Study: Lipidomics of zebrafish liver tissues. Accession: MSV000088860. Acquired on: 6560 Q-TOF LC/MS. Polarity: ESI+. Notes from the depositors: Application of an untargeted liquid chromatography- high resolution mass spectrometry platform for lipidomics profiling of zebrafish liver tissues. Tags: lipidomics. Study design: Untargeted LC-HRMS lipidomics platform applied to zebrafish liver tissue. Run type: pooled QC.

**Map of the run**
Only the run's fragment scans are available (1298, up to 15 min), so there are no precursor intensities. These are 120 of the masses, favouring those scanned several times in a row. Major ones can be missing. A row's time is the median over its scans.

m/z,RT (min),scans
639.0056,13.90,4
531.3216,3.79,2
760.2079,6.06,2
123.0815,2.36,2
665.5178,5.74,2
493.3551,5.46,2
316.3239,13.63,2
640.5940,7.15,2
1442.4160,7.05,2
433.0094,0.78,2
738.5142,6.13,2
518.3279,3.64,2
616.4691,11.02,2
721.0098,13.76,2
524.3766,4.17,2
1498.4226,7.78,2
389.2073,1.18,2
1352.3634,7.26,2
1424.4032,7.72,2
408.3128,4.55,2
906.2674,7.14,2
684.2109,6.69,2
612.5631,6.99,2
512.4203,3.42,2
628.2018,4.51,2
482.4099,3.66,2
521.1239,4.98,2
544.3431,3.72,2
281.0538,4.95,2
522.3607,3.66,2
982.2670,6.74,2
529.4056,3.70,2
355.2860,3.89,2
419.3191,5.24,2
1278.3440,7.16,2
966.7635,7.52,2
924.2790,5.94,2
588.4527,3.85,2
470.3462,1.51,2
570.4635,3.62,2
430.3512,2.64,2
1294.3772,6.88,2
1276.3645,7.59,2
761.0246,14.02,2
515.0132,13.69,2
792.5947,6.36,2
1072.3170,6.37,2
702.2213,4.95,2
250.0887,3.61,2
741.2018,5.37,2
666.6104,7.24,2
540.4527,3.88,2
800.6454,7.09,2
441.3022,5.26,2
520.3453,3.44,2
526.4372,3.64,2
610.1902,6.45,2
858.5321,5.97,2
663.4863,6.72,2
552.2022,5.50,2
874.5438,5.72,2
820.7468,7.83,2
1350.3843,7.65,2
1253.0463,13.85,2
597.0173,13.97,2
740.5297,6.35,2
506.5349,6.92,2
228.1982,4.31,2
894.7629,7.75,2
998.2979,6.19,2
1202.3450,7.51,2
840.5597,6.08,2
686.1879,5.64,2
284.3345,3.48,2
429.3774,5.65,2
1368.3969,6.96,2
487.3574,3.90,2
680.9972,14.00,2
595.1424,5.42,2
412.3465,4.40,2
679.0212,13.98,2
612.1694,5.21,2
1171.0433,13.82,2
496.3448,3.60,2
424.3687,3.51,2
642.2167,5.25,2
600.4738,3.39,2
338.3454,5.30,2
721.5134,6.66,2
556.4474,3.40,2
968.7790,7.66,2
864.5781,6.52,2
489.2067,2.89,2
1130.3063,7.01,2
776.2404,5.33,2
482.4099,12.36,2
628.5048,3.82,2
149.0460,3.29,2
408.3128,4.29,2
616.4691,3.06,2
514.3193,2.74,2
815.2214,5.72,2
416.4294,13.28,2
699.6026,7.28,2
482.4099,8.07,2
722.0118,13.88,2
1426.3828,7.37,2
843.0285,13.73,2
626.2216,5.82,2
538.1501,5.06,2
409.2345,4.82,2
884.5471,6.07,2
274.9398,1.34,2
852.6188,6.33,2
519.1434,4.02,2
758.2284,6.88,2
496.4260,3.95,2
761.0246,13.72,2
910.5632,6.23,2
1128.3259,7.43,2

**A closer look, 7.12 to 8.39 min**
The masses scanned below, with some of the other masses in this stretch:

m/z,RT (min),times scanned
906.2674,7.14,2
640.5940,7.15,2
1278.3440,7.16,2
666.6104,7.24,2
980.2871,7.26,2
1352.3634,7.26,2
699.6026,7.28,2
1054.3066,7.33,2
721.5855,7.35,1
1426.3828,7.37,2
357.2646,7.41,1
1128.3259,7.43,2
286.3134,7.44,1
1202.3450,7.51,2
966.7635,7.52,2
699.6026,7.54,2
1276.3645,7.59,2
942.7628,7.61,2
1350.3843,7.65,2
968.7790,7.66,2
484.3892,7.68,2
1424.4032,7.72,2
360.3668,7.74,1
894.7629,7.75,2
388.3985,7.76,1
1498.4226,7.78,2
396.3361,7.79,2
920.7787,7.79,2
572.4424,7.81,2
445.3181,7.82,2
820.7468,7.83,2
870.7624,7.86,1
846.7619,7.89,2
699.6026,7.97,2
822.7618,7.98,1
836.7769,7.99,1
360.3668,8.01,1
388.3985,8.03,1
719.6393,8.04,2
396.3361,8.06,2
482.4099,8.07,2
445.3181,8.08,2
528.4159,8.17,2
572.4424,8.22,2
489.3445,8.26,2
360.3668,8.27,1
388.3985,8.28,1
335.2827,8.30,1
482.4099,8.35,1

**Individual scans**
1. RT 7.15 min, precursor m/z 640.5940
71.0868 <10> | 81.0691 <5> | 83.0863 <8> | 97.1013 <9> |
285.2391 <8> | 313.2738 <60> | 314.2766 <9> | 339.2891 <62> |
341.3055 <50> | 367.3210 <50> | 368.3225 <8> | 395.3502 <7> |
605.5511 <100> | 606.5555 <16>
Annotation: Assigned ions: 605.5511 C39H73O4+, 339.2891 C21H39O3+. Lipid: DG 36:1 (C39H74O5, [M+NH4]+). Sum composition; the individual chains are not resolved.

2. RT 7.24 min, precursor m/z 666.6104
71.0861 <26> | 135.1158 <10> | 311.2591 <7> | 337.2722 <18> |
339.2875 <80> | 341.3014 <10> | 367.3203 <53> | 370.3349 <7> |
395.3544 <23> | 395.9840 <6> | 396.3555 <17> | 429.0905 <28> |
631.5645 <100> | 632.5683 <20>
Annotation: Peaks explained: 631.5645 C41H75O4+, 339.2875 C21H39O3+. DG 18:1_20:1, C41H76O5, [M+NH4]+; diacylglycerol by its class-specific fragments.

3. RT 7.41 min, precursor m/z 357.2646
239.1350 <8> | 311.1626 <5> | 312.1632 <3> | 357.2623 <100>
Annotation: Tentative composition C18H38NaO5+. This ion alone may not settle the call.

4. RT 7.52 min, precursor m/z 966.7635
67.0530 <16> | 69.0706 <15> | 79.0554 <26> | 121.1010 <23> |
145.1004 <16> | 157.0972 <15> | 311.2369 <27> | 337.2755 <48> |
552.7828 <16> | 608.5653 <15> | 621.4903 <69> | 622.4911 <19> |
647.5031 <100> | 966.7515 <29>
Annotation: Fragment formulas: 647.5031 C43H67O4+, 311.2369 C22H31O+, 121.1010 C9H13+. Ion formula C63H100NO6+; adduct and structure open. (p = 0.98)

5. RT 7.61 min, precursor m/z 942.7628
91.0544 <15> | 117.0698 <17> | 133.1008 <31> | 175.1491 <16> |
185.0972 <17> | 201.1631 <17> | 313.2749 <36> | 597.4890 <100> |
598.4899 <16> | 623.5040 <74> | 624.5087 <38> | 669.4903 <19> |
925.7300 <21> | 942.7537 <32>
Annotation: Fragments: 623.5040 C41H67O4+, 597.4890 C39H65O4+, 313.2749 C19H37O3+. [M+NH4]+ of TG 58:11, C61H96O6 (rule-based lipid annotation). Sum composition; the individual chains are not resolved.

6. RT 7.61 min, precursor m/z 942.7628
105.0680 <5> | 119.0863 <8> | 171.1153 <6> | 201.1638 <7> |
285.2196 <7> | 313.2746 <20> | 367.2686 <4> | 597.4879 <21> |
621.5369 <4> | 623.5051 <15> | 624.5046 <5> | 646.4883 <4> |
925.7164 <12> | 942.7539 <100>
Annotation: Assigned product ions: 597.4879 C39H65O4+, 313.2746 C19H37O3+. Ion formula C61H100NO6+; adduct and structure open. (p = 0.98)

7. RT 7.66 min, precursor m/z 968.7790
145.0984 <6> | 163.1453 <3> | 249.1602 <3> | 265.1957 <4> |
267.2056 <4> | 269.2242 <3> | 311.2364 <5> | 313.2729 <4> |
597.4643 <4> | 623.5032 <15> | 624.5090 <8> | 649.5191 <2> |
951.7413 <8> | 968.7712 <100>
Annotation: Assigned product ions: 951.7413 C63H99O6+, 623.5032 C41H67O4+, 313.2729 C19H37O3+, 311.2364 C22H31O+. Likely formula C63H98O6 ([M+NH4]+, ion C63H102NO6+). (p = 1.00)

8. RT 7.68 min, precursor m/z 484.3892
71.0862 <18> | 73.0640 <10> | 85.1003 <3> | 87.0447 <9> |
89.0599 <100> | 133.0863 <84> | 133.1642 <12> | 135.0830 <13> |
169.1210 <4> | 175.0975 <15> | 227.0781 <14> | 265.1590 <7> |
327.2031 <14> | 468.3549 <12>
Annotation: Fragment formulas: 133.0863 C6H13O3+, 89.0599 C4H9O2+. Likely formula C24H50O8 ([M+NH4]+, ion C24H54NO8+). (p = 0.91)

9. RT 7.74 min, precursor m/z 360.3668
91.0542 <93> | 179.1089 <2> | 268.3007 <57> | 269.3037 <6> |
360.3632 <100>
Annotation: Fragments: 268.3007 C18H38N+, 91.0542 C7H7+. Cetalkonium, CCCCCCCCCCCCCCCC[N+](C)(C)Cc1ccccc1 or a close isomer (C25H46N, [M]+). (p = 0.96) Class: Benzene and substituted derivatives.

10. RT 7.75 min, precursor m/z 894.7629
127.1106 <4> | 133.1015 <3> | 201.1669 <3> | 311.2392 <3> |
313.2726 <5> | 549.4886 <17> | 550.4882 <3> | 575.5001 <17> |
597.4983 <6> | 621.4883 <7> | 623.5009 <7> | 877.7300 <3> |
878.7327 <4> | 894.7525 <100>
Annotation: Assigned product ions: 623.5009 C41H67O4+, 575.5001 C37H67O4+, 549.4886 C35H65O4+. Ion formula C57H100NO6+; adduct and structure open. (p = 0.99)

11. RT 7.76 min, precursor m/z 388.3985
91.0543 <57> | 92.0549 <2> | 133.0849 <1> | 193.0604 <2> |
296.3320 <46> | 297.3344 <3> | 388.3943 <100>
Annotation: Assigned product ions: 296.3320 C20H42N+, 91.0543 C7H7+. N-Benzyldimethylstearyl ammonium, CCCCCCCCCCCCCCCCCC[N+](C)(C)Cc1ccccc1 or a close isomer (C27H50N, [M]+). (p = 0.96)

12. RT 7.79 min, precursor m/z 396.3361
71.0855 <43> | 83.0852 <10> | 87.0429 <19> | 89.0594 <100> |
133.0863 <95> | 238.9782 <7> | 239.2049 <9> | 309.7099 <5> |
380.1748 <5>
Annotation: Fragments: 133.0863 C6H13O3+, 89.0594 C4H9O2+, 87.0429 C4H7O2+, 83.0852 C6H11+, 71.0855 C5H11+. Likely formula C20H42O6 ([M+NH4]+, ion C20H46NO6+). (p = 0.92).
Candidates for C20H42O6 [M+NH4]+, with the chance of each: 2-[2-[2-[2-(2-decoxyethoxy)ethoxy]ethoxy]ethoxy]ethanol, CCCCCCCCCCOCCOCCOCCOCCOCCO: 14% | CCCCCCCCC(C)OCCOCCOCCOCCOCCO: 13% | CCCCCCC(C)CCOCCOCCOCCOCCOCCO: 4% | CCCCCCCC(CC)OCCOCCOCCOCCOCCO: 3% | other: 66%

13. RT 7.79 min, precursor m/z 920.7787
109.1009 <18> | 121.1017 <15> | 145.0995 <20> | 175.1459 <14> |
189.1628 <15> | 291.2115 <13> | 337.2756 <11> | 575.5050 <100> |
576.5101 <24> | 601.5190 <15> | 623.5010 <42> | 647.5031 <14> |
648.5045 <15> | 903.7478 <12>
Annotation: [M+NH4]+ of TG 56:8, C59H98O6 (rule-based lipid annotation). Only the total of carbons and double bonds is known.

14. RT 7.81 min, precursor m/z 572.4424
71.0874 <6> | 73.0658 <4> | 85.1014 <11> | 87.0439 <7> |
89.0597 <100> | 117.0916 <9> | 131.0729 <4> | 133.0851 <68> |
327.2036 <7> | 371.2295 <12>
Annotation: Assigned product ions: 133.0851 C6H13O3+, 89.0597 C4H9O2+. Likely formula C28H58O10 ([M+NH4]+, ion C28H62NO10+). (p = 0.96).
Candidates for C28H58O10 [M+NH4]+, with the chance of each: CCCCCCCCCCOCCOCCOCCOCCOCCOCCOCCOCCOCCO: 53% | CC(C)CCCCCCCOCCOCCOCCOCCOCCOCCOCCOCCOCCO: 4% | other: 43%

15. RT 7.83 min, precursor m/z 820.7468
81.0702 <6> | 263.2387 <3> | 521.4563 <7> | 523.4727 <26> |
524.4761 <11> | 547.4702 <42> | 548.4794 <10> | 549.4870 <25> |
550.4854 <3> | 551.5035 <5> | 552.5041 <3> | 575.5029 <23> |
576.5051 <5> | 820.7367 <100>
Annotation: Peaks explained: 549.4870 C35H65O4+, 547.4702 C35H63O4+, 523.4727 C33H63O4+. Lipid: TG 48:2 (C51H94O6, [M+NH4]+).

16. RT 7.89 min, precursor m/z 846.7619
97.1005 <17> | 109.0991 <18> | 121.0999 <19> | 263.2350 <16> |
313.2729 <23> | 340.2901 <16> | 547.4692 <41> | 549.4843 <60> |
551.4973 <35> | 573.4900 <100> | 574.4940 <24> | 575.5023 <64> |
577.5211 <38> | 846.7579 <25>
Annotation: Peaks explained: 575.5023 C37H67O4+, 573.4900 C37H65O4+. Level 3: TG 50:3 | C53H96O6 | [M+NH4]+. Only the total of carbons and double bonds is known.

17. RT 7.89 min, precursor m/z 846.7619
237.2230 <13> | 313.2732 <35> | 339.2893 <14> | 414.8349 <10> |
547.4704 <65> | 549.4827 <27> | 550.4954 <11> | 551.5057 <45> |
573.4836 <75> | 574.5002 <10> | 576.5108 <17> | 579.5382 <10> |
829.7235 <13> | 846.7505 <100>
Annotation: Assigned ions: 573.4836 C37H65O4+, 547.4704 C35H63O4+. Lipid: TG 50:3 (C53H96O6, [M+NH4]+). Only the total of carbons and double bonds is known.

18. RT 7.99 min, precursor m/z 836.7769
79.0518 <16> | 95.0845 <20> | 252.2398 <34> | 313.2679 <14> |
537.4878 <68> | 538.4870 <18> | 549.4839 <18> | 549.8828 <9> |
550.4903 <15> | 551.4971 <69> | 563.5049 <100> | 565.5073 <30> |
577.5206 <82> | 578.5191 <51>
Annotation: Tentative composition C52H102NO6+. The call may need more than this one scan. (p = 0.66)

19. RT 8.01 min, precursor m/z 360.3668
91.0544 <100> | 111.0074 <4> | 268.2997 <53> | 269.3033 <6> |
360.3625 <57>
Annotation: Fragments: 268.2997 C18H38N+, 91.0544 C7H7+. Cetalkonium, CCCCCCCCCCCCCCCC[N+](C)(C)Cc1ccccc1 or a close isomer (C25H46N, [M]+). (p = 0.96)

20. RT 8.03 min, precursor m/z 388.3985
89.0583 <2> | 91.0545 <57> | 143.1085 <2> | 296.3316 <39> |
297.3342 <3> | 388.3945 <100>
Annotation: Peaks explained: 296.3316 C20H42N+, 91.0545 C7H7+. N-Benzyldimethylstearyl ammonium, CCCCCCCCCCCCCCCCCC[N+](C)(C)Cc1ccccc1 or a close isomer (C27H50N, [M]+). (p = 0.96) Class: Benzene and substituted derivatives.

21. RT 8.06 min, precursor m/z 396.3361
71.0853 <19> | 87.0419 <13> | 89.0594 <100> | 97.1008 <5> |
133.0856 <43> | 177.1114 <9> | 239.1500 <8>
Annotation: Assigned product ions: 133.0856 C6H13O3+, 89.0594 C4H9O2+, 71.0853 C5H11+. Likely formula C20H42O6 ([M+NH4]+, ion C20H46NO6+). (p = 0.94).
Candidates for C20H42O6 [M+NH4]+, with the chance of each: 2-[2-[2-[2-(2-decoxyethoxy)ethoxy]ethoxy]ethoxy]ethanol, CCCCCCCCCCOCCOCCOCCOCCOCCO: 52% | CCCCC(C)CCCCOCCOCCOCCOCCOCCO: 6% | CCCCCCC(C)CCOCCOCCOCCOCCOCCO: 5% | CC(C)CCCCCCCOCCOCCOCCOCCOCCO: 4% | CCCCCC(C)CCCOCCOCCOCCOCCOCCO: 4% | other: 29%

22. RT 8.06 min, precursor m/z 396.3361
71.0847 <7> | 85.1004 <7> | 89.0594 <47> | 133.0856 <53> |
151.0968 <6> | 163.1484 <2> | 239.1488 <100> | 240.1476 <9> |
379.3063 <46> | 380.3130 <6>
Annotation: Assigned product ions: 379.3063 C20H43O6+, 239.1488 C10H23O6+, 133.0856 C6H13O3+, 89.0594 C4H9O2+, 85.1004 C6H13+, 71.0847 C5H11+. Likely formula C20H42O6 ([M+NH4]+, ion C20H46NO6+). (p = 0.98).
Candidates for C20H42O6 [M+NH4]+, with the chance of each: 2-[2-[2-[2-(2-decoxyethoxy)ethoxy]ethoxy]ethoxy]ethanol, CCCCCCCCCCOCCOCCOCCOCCOCCO: 56% | CCCCC(C)CCCCOCCOCCOCCOCCOCCO: 6% | CCCCCC(CCC)COCCOCCOCCOCCOCCO: 4% | other: 34%

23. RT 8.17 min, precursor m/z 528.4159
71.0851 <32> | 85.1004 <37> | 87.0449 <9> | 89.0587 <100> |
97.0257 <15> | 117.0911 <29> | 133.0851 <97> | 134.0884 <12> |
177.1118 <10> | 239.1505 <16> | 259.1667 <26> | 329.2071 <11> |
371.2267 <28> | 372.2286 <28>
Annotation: Fragment formulas: 133.0851 C6H13O3+, 89.0587 C4H9O2+, 85.1004 C6H13+, 71.0851 C5H11+. Likely formula C26H54O9 ([M+NH4]+, ion C26H58NO9+). (p = 0.93).
Candidates for C26H54O9 [M+NH4]+, with the chance of each: CCCCCCCCCCOCCOCCOCCOCCOCCOCCOCCOCCO: 13% | CCCCCCCCC(C)OCCOCCOCCOCCOCCOCCOCCOCCO (in silico): 7% | CCCCCCC(CCC)OCCOCCOCCOCCOCCOCCOCCOCCO: 5% | other: 75%

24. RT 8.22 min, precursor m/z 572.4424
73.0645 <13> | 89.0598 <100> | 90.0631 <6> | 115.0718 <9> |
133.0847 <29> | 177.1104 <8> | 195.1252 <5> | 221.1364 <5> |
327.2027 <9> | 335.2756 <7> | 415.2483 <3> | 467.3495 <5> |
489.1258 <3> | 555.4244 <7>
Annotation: Fragments: 133.0847 C6H13O3+, 89.0598 C4H9O2+. Likely formula C28H58O10 ([M+NH4]+, ion C28H62NO10+). (p = 0.93).
Candidates for C28H58O10 [M+NH4]+, with the chance of each: CCCCCCCCCCOCCOCCOCCOCCOCCOCCOCCOCCOCCO: 7% | CCCCCCC(CCC)OCCOCCOCCOCCOCCOCCOCCOCCOCCO: 5% | CCCCCCCCC(C)OCCOCCOCCOCCOCCOCCOCCOCCOCCO (in silico): 4% | other: 84%

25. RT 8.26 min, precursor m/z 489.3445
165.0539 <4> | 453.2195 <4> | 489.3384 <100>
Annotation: Likely formula C24H50O8 ([M+Na]+, ion C24H50NaO8+). This ion alone may not settle the call. (p = 0.93)

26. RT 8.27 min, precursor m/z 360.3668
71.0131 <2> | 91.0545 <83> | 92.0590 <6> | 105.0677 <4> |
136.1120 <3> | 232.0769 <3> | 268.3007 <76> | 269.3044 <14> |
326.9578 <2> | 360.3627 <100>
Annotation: Fragments: 268.3007 C18H38N+, 91.0545 C7H7+. Cetalkonium, CCCCCCCCCCCCCCCC[N+](C)(C)Cc1ccccc1 or a close isomer (C25H46N, [M]+). (p = 0.97) Class: Benzene and substituted derivatives.

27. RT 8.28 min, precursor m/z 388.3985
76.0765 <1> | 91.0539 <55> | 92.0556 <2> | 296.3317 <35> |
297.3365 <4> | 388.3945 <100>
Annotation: Assigned product ions: 296.3317 C20H42N+, 91.0539 C7H7+. N-Benzyldimethylstearyl ammonium, CCCCCCCCCCCCCCCCCC[N+](C)(C)Cc1ccccc1 or a close isomer (C27H50N, [M]+). (p = 0.96)

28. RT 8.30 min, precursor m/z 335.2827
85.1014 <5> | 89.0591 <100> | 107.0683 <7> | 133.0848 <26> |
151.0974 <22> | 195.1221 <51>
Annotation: Fragment formulas: 195.1221 C8H19O5+, 151.0974 C6H15O4+. Likely formula C18H38O5 ([M+H]+, ion C18H39O5+). (p = 0.98).
Candidates for C18H38O5 [M+H]+, with the chance of each: 2-[2-[2-(2-decoxyethoxy)ethoxy]ethoxy]ethanol, CCCCCCCCCCOCCOCCOCCOCCO: 26% | 2-[2-[2-[2-(8-methylnonoxy)ethoxy]ethoxy]ethoxy]ethanol, CC(C)CCCCCCCOCCOCCOCCOCCO: 4% | 2-[2-[2-[2-(3-methylnonoxy)ethoxy]ethoxy]ethoxy]ethanol, CCCCCCC(C)CCOCCOCCOCCOCCO: 3% | other: 67%

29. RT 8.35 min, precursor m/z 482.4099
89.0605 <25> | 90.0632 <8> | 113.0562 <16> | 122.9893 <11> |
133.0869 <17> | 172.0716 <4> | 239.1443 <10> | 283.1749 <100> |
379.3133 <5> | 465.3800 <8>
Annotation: Fragment formulas: 465.3800 C25H53O7+, 283.1749 C12H27O7+. Likely formula C25H52O7 ([M+NH4]+, ion C25H56NO7+). (p = 0.90).
Candidates for C25H52O7 [M+NH4]+, with the chance of each: CCCCCCCCCCCCCOCCOCCOCCOCCOCCOCCO: 19% | CCCCCCCCCCCC(C)OCCOCCOCCOCCOCCOCCO (in silico): 10% | other: 71%

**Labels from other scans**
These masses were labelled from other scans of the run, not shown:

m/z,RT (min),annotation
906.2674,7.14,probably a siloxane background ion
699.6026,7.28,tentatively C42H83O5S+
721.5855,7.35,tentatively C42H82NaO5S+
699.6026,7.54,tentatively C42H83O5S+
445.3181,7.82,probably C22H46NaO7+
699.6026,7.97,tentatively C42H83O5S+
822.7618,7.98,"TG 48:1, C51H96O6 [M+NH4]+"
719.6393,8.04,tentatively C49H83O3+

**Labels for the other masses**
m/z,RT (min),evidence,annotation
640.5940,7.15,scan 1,"DG 36:1, C39H74O5 [M+NH4]+"
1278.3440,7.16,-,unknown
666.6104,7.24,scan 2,"DG 18:1_20:1, C41H76O5 [M+NH4]+"
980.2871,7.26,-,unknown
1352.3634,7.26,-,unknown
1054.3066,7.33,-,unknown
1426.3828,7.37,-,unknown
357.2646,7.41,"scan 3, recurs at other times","tentatively C18H38NaO5+ (perhaps background, or a peak's tail)"
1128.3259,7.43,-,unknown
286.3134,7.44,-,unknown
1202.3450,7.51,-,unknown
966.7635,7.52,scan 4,C63H100NO6+
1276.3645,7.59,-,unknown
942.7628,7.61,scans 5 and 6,"TG 58:11, C61H96O6 [M+NH4]+"
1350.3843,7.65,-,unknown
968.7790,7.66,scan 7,probably C63H98O6 [M+NH4]+
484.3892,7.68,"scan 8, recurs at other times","probably C24H50O8 [M+NH4]+ (perhaps background, or a peak's tail)"
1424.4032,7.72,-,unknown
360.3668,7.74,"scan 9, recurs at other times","Cetalkonium or an isomer, C25H46N [M]+, usually a lab contaminant (perhaps background, or a peak's tail)"
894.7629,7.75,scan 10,C57H100NO6+
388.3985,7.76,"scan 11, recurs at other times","N-Benzyldimethylstearyl ammonium or an isomer, C27H50N [M]+, usually a lab contaminant (perhaps background, or a peak's tail)"
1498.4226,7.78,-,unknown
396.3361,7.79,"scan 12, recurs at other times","probably C20H42O6 [M+NH4]+ (perhaps background, or a peak's tail)"
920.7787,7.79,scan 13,"TG 56:8, C59H98O6 [M+NH4]+"
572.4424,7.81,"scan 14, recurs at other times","probably C28H58O10 [M+NH4]+ (perhaps background, or a peak's tail)"
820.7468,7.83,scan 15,"TG 48:2, C51H94O6 [M+NH4]+"
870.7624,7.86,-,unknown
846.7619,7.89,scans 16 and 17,"TG 50:3, C53H96O6 [M+NH4]+"
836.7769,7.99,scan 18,tentatively C52H102NO6+
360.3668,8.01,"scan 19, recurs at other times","Cetalkonium or an isomer, C25H46N [M]+, usually a lab contaminant (perhaps background, or a peak's tail)"
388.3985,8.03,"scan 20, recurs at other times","N-Benzyldimethylstearyl ammonium or an isomer, C27H50N [M]+, usually a lab contaminant (perhaps background, or a peak's tail)"
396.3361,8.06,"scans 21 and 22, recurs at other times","probably C20H42O6 [M+NH4]+ (perhaps background, or a peak's tail)"
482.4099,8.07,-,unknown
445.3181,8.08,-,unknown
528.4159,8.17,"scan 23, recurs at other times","probably C26H54O9 [M+NH4]+ (perhaps background, or a peak's tail)"
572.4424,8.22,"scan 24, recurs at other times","probably C28H58O10 [M+NH4]+ (perhaps background, or a peak's tail)"
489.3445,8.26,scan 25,probably C24H50O8 [M+Na]+
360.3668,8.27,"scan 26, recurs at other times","Cetalkonium or an isomer, C25H46N [M]+, usually a lab contaminant (perhaps background, or a peak's tail)"
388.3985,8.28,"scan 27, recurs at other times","N-Benzyldimethylstearyl ammonium or an isomer, C27H50N [M]+, usually a lab contaminant (perhaps background, or a peak's tail)"
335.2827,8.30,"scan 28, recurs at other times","probably C18H38O5 [M+H]+ (perhaps background, or a peak's tail)"
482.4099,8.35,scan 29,probably C25H52O7 [M+NH4]+